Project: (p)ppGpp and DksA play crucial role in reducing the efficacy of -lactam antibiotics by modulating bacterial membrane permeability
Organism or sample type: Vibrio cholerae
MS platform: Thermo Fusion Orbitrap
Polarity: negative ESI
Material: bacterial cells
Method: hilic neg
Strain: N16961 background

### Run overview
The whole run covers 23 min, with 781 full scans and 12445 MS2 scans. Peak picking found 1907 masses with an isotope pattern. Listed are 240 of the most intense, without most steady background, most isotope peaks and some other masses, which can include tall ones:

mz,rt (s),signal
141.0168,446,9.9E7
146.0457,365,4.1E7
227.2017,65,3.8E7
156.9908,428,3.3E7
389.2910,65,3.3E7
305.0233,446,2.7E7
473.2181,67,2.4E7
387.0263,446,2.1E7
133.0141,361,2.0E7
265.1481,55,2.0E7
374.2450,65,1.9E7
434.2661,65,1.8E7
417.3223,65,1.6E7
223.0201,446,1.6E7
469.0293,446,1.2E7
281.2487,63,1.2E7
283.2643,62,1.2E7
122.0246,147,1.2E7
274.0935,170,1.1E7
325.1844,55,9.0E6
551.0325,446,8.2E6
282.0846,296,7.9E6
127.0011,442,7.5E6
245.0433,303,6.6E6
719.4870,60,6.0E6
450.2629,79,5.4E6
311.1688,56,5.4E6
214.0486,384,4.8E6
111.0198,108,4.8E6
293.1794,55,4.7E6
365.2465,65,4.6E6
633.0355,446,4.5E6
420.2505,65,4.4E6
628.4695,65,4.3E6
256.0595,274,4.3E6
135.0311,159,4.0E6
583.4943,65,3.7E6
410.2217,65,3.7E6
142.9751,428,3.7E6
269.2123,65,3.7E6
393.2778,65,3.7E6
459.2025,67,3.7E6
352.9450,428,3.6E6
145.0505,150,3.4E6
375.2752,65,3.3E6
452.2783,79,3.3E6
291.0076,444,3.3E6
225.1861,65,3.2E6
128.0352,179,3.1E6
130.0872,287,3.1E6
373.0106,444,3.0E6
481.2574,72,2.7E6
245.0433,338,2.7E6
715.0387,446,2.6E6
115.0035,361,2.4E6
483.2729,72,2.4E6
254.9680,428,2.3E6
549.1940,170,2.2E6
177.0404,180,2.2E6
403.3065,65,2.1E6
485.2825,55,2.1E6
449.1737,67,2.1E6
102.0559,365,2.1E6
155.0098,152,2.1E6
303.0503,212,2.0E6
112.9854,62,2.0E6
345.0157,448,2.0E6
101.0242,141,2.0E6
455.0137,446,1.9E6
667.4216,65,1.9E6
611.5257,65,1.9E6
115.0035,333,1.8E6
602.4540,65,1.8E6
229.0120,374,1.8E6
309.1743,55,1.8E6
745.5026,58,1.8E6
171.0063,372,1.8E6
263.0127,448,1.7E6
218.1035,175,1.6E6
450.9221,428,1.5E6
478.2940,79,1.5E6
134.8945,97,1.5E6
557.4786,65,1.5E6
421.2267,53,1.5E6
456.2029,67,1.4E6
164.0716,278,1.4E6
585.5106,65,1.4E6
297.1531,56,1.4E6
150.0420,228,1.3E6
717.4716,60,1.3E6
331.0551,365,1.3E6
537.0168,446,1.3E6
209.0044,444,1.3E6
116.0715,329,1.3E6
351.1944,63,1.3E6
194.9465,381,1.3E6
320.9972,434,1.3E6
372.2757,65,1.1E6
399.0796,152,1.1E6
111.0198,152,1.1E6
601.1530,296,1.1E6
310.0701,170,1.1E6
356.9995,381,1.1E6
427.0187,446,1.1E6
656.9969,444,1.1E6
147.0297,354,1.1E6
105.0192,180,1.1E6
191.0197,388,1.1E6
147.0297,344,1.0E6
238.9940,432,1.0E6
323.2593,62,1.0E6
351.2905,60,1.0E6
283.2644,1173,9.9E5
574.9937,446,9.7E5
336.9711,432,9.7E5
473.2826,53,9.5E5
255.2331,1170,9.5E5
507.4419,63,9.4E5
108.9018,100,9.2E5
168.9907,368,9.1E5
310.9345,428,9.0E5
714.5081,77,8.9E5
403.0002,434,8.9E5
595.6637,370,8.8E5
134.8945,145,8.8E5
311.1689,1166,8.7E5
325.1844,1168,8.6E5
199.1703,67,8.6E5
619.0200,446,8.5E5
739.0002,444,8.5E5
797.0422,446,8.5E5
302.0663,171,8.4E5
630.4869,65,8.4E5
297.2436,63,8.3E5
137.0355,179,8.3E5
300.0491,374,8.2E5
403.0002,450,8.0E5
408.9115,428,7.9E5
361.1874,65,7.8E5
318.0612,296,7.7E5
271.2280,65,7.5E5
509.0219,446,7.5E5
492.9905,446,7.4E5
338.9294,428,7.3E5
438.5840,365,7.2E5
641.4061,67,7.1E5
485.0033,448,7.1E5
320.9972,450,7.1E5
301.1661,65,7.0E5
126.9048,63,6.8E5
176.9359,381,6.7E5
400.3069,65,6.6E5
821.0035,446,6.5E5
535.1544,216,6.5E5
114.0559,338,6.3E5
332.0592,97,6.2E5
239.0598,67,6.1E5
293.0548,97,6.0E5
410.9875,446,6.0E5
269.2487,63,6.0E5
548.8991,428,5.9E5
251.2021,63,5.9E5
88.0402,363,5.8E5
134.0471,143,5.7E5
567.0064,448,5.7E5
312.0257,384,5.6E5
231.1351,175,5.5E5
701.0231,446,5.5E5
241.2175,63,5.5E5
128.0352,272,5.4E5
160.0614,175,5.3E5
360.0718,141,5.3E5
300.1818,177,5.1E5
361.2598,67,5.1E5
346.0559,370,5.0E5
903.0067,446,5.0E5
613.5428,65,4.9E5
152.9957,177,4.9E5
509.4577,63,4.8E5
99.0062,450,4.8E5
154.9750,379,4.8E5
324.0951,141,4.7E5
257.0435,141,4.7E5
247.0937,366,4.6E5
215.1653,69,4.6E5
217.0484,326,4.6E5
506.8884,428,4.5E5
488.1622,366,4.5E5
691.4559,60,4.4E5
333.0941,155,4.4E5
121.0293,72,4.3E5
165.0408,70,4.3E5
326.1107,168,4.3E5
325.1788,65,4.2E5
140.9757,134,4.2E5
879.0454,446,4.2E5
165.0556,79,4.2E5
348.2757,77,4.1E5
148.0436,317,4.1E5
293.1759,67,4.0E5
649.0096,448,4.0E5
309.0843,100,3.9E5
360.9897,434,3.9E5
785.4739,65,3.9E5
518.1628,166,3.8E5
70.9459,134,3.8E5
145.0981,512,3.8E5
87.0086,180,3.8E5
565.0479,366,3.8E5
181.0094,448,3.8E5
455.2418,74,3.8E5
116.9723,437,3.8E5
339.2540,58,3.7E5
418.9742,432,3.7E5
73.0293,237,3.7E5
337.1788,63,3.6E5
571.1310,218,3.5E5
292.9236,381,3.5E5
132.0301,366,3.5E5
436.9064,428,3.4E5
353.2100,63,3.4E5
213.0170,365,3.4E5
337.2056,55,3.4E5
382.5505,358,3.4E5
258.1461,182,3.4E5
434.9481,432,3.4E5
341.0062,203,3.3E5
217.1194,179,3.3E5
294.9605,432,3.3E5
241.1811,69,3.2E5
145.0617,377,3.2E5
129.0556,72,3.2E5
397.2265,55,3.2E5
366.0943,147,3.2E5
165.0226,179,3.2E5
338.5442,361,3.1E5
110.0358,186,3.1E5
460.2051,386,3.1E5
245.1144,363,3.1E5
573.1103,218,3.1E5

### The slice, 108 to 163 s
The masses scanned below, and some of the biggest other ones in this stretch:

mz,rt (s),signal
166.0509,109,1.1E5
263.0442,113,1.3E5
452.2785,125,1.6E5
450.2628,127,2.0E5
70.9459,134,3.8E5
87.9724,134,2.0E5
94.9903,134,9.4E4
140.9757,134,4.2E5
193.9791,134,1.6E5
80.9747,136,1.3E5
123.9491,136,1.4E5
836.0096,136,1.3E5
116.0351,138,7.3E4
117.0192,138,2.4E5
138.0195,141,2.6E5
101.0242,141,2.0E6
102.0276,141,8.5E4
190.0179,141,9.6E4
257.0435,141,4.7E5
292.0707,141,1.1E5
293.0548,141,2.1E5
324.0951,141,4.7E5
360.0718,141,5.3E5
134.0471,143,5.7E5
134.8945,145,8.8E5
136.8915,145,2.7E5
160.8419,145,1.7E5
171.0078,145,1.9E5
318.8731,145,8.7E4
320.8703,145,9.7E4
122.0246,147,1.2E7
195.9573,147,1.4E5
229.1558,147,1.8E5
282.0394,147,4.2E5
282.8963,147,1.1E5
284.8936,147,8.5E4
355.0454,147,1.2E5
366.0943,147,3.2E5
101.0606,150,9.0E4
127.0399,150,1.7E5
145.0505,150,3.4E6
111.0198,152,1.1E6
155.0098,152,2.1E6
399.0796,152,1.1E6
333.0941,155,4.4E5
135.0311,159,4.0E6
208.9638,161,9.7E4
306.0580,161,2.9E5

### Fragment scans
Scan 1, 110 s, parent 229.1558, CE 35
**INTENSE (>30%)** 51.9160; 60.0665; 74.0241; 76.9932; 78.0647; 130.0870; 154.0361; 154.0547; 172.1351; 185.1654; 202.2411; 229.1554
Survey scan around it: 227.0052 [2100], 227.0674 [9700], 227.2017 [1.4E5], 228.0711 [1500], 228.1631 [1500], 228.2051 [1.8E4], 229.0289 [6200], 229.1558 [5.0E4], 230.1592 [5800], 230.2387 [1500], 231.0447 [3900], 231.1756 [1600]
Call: Neutral losses: CO2 to 185.1654. Assigned ions: 185.1654 C10H21N2O-, 130.0870 C6H12NO2-, 74.0241 C2H4NO2-. Best ion formula, uncertain: C11H21N2O3-.

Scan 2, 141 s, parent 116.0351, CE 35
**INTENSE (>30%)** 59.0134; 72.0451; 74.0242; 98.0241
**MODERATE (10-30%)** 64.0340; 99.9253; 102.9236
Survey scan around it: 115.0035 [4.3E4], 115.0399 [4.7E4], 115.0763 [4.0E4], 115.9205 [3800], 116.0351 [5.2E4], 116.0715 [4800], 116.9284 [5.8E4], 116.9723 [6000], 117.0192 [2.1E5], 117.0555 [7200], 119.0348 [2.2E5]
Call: Assigned ions: 98.0241 C4H4NO2-, 59.0134 C2H3O2-. Likely formula C4H7NO3 ([M-H]-, ion C4H6NO3-). (p = 0.97)

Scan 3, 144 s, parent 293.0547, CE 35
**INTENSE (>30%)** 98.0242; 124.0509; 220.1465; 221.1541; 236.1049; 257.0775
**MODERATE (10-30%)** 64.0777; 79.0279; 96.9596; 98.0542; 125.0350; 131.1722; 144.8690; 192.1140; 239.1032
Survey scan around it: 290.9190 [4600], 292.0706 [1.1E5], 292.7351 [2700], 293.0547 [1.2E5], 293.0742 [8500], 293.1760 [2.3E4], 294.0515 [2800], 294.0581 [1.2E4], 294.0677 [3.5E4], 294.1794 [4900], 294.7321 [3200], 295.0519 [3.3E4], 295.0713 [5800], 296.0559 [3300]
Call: Neutral losses: HCl to 257.0775. Fragments: 257.0775 C10H13N2O6-, 98.0242 C4H4NO2-. Likely formula C10H14N2O6 ([M+Cl]-, ion C10H14ClN2O6-). Some main peaks are unassigned, so the spectrum may be mixed.

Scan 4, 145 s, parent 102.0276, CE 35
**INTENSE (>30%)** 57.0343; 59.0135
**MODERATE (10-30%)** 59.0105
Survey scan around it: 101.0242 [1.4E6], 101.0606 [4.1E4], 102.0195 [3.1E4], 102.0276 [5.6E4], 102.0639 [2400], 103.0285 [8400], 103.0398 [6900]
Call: Likely formula C4H6O3 ([M-H]-, ion C4H5O3-). What was isolated is the M+1 isotope of that ion. (p = 0.89)

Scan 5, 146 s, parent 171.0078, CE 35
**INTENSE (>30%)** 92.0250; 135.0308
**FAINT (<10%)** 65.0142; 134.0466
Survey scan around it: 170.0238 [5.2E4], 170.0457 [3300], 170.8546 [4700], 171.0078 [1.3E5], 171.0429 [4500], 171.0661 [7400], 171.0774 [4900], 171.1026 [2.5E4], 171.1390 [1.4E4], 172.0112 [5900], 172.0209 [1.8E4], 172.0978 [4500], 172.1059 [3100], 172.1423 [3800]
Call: The ion is C5H4ClN4O-. (p = 1.00)

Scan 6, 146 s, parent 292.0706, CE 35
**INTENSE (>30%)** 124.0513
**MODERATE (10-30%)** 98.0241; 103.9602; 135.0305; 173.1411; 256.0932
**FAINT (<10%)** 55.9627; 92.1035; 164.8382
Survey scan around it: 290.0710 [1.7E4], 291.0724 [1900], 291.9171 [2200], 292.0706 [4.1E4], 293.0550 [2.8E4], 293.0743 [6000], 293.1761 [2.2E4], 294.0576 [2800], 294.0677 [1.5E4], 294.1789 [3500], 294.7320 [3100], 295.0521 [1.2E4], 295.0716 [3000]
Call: Neutral losses: HCl to 256.0932. Assigned ions: 256.0932 C10H14N3O5-, 124.0513 C5H6N3O-, 98.0241 C4H4NO2-. Tentatively 5-Methylcytidine, Cc1cn(C2OC(CO)C(O)C2O)c(=O)nc1N (C10H15N3O5, [M+Cl]-). (p = 0.56).
Structure candidates for C10H15N3O5 [M+Cl]-, most likely first: 5-Methylcytidine, Cc1cn(C2OC(CO)C(O)C2O)c(=O)nc1N (0.56) | not listed (0.44)

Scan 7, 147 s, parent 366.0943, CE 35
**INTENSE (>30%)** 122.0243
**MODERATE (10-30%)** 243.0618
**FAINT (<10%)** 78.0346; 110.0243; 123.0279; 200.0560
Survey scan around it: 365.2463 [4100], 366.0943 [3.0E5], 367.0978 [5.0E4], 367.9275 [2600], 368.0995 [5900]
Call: Peaks explained: 243.0618 C9H11N2O6-, 122.0243 C6H4NO2-, 110.0243 C5H4NO2-, 78.0346 C5H4N-. Level 4: C15H17N3O8 | [M-H]-.

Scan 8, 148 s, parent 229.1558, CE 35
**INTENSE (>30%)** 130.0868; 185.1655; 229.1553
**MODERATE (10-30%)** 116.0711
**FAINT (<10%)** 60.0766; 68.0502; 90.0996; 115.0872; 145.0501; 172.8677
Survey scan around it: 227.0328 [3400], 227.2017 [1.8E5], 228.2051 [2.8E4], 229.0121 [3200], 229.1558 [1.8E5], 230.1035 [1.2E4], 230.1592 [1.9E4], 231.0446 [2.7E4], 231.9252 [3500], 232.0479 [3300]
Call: Assigned product ions: 185.1655 C10H21N2O-, 130.0868 C6H12NO2-, 116.0711 C5H10NO2-, 115.0872 C5H11N2O-, 68.0502 C4H6N-. Likely formula C11H22N2O3 ([M-H]-, ion C11H21N2O3-). (p = 0.98). Likely class: Carboxylic acids and derivatives.
Structure candidates for C11H22N2O3 [M-H]-, most likely first: Valylleucine, CC(C)CC(NC(=O)C(N)C(C)C)C(=O)O (0.24) | ValylIsoleucine, CCC(C)C(NC(=O)C(N)C(C)C)C(=O)O (0.15) | Leucylvaline, CC(C)CC(N)C(=O)NC(C(=O)O)C(C)C (0.03) | not listed (0.58)

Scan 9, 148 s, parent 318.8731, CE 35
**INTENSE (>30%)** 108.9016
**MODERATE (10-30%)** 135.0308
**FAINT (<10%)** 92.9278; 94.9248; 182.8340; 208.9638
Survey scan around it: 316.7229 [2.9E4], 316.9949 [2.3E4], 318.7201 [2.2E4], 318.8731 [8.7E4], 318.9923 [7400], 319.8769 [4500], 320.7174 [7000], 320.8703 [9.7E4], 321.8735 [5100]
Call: Likely inorganic or metal-containing ion. (p = 0.80)

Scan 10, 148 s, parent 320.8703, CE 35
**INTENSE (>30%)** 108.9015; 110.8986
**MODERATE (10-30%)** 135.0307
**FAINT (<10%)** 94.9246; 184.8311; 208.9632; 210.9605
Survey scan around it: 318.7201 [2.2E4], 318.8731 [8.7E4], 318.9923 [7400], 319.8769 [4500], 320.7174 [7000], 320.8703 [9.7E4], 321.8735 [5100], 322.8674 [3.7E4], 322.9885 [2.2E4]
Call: Likely inorganic or metal-containing ion. (p = 0.80)

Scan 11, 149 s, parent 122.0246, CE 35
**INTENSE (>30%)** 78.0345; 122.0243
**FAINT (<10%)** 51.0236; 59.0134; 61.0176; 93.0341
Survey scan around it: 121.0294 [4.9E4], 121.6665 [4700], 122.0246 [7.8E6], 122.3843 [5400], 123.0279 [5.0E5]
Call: The ion is C6H4NO2-. (p = 0.93)

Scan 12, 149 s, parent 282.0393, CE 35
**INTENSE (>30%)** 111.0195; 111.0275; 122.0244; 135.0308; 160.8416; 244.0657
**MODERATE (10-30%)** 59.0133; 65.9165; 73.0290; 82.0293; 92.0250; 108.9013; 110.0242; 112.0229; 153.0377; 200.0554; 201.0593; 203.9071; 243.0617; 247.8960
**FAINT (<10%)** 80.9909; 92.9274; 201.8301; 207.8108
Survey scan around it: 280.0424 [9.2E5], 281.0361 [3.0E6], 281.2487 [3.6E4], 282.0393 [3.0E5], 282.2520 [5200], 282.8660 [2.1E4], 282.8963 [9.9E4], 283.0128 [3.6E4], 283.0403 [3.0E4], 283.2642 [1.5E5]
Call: Unknown.

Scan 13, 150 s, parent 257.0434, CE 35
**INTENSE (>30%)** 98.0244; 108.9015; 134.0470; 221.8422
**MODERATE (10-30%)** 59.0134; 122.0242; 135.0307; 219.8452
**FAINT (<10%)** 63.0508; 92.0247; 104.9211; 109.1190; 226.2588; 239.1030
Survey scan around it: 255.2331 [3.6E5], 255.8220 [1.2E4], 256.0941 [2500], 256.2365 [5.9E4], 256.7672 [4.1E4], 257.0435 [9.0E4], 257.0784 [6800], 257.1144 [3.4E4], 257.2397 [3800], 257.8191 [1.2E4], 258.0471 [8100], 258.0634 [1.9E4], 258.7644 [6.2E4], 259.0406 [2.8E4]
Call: Likely inorganic or metal-containing ion. (p = 0.80)

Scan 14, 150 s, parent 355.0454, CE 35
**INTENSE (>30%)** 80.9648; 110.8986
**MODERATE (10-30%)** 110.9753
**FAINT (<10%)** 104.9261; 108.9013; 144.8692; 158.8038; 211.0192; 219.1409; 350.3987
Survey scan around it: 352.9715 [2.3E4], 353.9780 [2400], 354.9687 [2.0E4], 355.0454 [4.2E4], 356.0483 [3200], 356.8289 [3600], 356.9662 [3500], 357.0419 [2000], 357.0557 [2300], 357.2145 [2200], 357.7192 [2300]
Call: Likely inorganic or metal-containing ion. (p = 0.80)

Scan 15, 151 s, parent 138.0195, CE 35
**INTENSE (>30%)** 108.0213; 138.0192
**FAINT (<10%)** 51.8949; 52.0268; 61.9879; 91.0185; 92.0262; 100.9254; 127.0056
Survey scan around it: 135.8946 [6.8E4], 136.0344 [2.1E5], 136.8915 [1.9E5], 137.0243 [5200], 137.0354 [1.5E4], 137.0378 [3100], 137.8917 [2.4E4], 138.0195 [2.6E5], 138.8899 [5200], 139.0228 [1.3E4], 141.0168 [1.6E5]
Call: The ion is C6H4NO3-.

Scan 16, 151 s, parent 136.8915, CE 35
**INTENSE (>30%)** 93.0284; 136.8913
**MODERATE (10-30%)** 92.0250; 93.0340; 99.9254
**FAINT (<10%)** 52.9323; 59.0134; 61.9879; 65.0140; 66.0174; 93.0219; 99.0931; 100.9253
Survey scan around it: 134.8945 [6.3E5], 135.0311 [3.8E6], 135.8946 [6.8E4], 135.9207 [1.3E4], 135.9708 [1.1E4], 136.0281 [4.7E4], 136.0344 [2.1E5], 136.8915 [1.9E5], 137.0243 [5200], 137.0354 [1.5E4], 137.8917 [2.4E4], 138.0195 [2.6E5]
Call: Likely inorganic or metal-containing ion. A better scan would help confirm this. (p = 0.78)

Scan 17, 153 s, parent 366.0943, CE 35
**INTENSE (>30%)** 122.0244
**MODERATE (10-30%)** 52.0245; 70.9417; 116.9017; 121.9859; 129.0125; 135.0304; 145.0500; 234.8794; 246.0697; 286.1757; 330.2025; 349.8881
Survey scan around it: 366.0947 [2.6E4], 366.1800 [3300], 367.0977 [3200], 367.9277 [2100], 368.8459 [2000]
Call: No confident match or formula.

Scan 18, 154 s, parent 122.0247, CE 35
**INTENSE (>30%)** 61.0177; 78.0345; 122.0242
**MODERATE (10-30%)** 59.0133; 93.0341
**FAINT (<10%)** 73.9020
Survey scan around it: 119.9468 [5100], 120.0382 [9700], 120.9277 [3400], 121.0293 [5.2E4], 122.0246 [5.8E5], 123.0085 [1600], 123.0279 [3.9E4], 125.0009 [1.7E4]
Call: Neutral losses: CO2 to 78.0345. Likely formula C6H5NO2 ([M-H]-, ion C6H4NO2-).

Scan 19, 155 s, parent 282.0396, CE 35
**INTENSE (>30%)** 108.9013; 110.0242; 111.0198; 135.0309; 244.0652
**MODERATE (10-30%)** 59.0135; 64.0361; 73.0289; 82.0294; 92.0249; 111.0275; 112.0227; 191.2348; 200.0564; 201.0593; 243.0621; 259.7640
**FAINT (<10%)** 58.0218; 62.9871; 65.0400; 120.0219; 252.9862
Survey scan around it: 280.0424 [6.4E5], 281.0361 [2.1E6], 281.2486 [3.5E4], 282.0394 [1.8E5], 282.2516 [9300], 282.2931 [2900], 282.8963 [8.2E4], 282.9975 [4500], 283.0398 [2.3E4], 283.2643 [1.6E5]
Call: No confident match or formula.

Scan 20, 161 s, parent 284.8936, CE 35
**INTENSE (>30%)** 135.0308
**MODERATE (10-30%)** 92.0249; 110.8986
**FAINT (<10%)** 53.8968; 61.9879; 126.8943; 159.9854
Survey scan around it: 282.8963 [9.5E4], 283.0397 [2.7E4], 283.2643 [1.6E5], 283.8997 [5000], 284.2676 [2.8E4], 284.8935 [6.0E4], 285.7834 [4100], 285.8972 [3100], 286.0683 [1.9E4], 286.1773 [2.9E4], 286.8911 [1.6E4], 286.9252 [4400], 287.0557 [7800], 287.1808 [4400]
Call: Not annotated.

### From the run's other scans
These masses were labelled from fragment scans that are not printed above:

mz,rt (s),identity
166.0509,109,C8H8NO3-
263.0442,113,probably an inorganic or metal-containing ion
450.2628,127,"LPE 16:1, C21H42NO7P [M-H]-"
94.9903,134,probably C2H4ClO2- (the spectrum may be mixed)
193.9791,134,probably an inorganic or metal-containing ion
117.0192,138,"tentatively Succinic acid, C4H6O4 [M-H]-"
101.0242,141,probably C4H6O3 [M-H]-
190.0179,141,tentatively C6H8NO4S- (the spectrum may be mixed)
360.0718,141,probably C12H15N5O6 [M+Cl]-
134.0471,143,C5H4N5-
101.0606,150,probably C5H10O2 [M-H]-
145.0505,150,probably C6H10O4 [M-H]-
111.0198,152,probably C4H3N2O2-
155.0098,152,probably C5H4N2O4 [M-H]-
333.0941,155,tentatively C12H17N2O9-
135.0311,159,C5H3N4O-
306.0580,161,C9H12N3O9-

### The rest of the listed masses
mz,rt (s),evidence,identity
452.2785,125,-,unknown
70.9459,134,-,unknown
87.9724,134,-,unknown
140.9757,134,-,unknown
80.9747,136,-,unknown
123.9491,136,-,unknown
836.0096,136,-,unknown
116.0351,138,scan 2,probably C4H7NO3 [M-H]-
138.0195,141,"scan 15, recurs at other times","probably C6H4NO3- (perhaps background, or a peak's tail)"
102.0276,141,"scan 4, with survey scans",probably an isotope peak of 101.0242
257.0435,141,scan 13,probably an inorganic or metal-containing ion
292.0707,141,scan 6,"tentatively 5-Methylcytidine, C10H15N3O5 [M+Cl]-"
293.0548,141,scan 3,probably C10H14N2O6 [M+Cl]- (the spectrum may be mixed)
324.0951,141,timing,probably [M-H]- of the molecule that gives 360.0718 (C12H15N5O6)
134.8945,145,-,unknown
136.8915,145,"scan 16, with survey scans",probably an isotope peak of 134.8945
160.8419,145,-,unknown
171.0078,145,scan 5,C5H4ClN4O-
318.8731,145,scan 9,probably an inorganic or metal-containing ion
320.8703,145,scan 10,probably an inorganic or metal-containing ion
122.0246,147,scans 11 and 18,probably C6H5NO2 [M-H]-
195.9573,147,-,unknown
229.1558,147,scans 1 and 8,probably C11H22N2O3 [M-H]-
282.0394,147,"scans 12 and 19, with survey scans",probably an isotope peak of 279.0392
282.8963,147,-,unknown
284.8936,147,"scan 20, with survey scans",probably an isotope peak of 282.8963
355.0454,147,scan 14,probably an inorganic or metal-containing ion
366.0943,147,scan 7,probably C15H17N3O8 [M-H]-
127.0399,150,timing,probably [M-H-H2O]- of the molecule that gives 145.0505 (C6H10O4)
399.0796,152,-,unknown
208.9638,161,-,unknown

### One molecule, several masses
- At 141 s, 2 masses probably come from one molecule, C12H15N5O6: 360.0718 [M+Cl]- and 324.0951 [M-H]-.
- At 150 s, 2 masses probably come from one molecule, C6H10O4: 145.0505 [M-H]- and 127.0399 [M-H-H2O]-.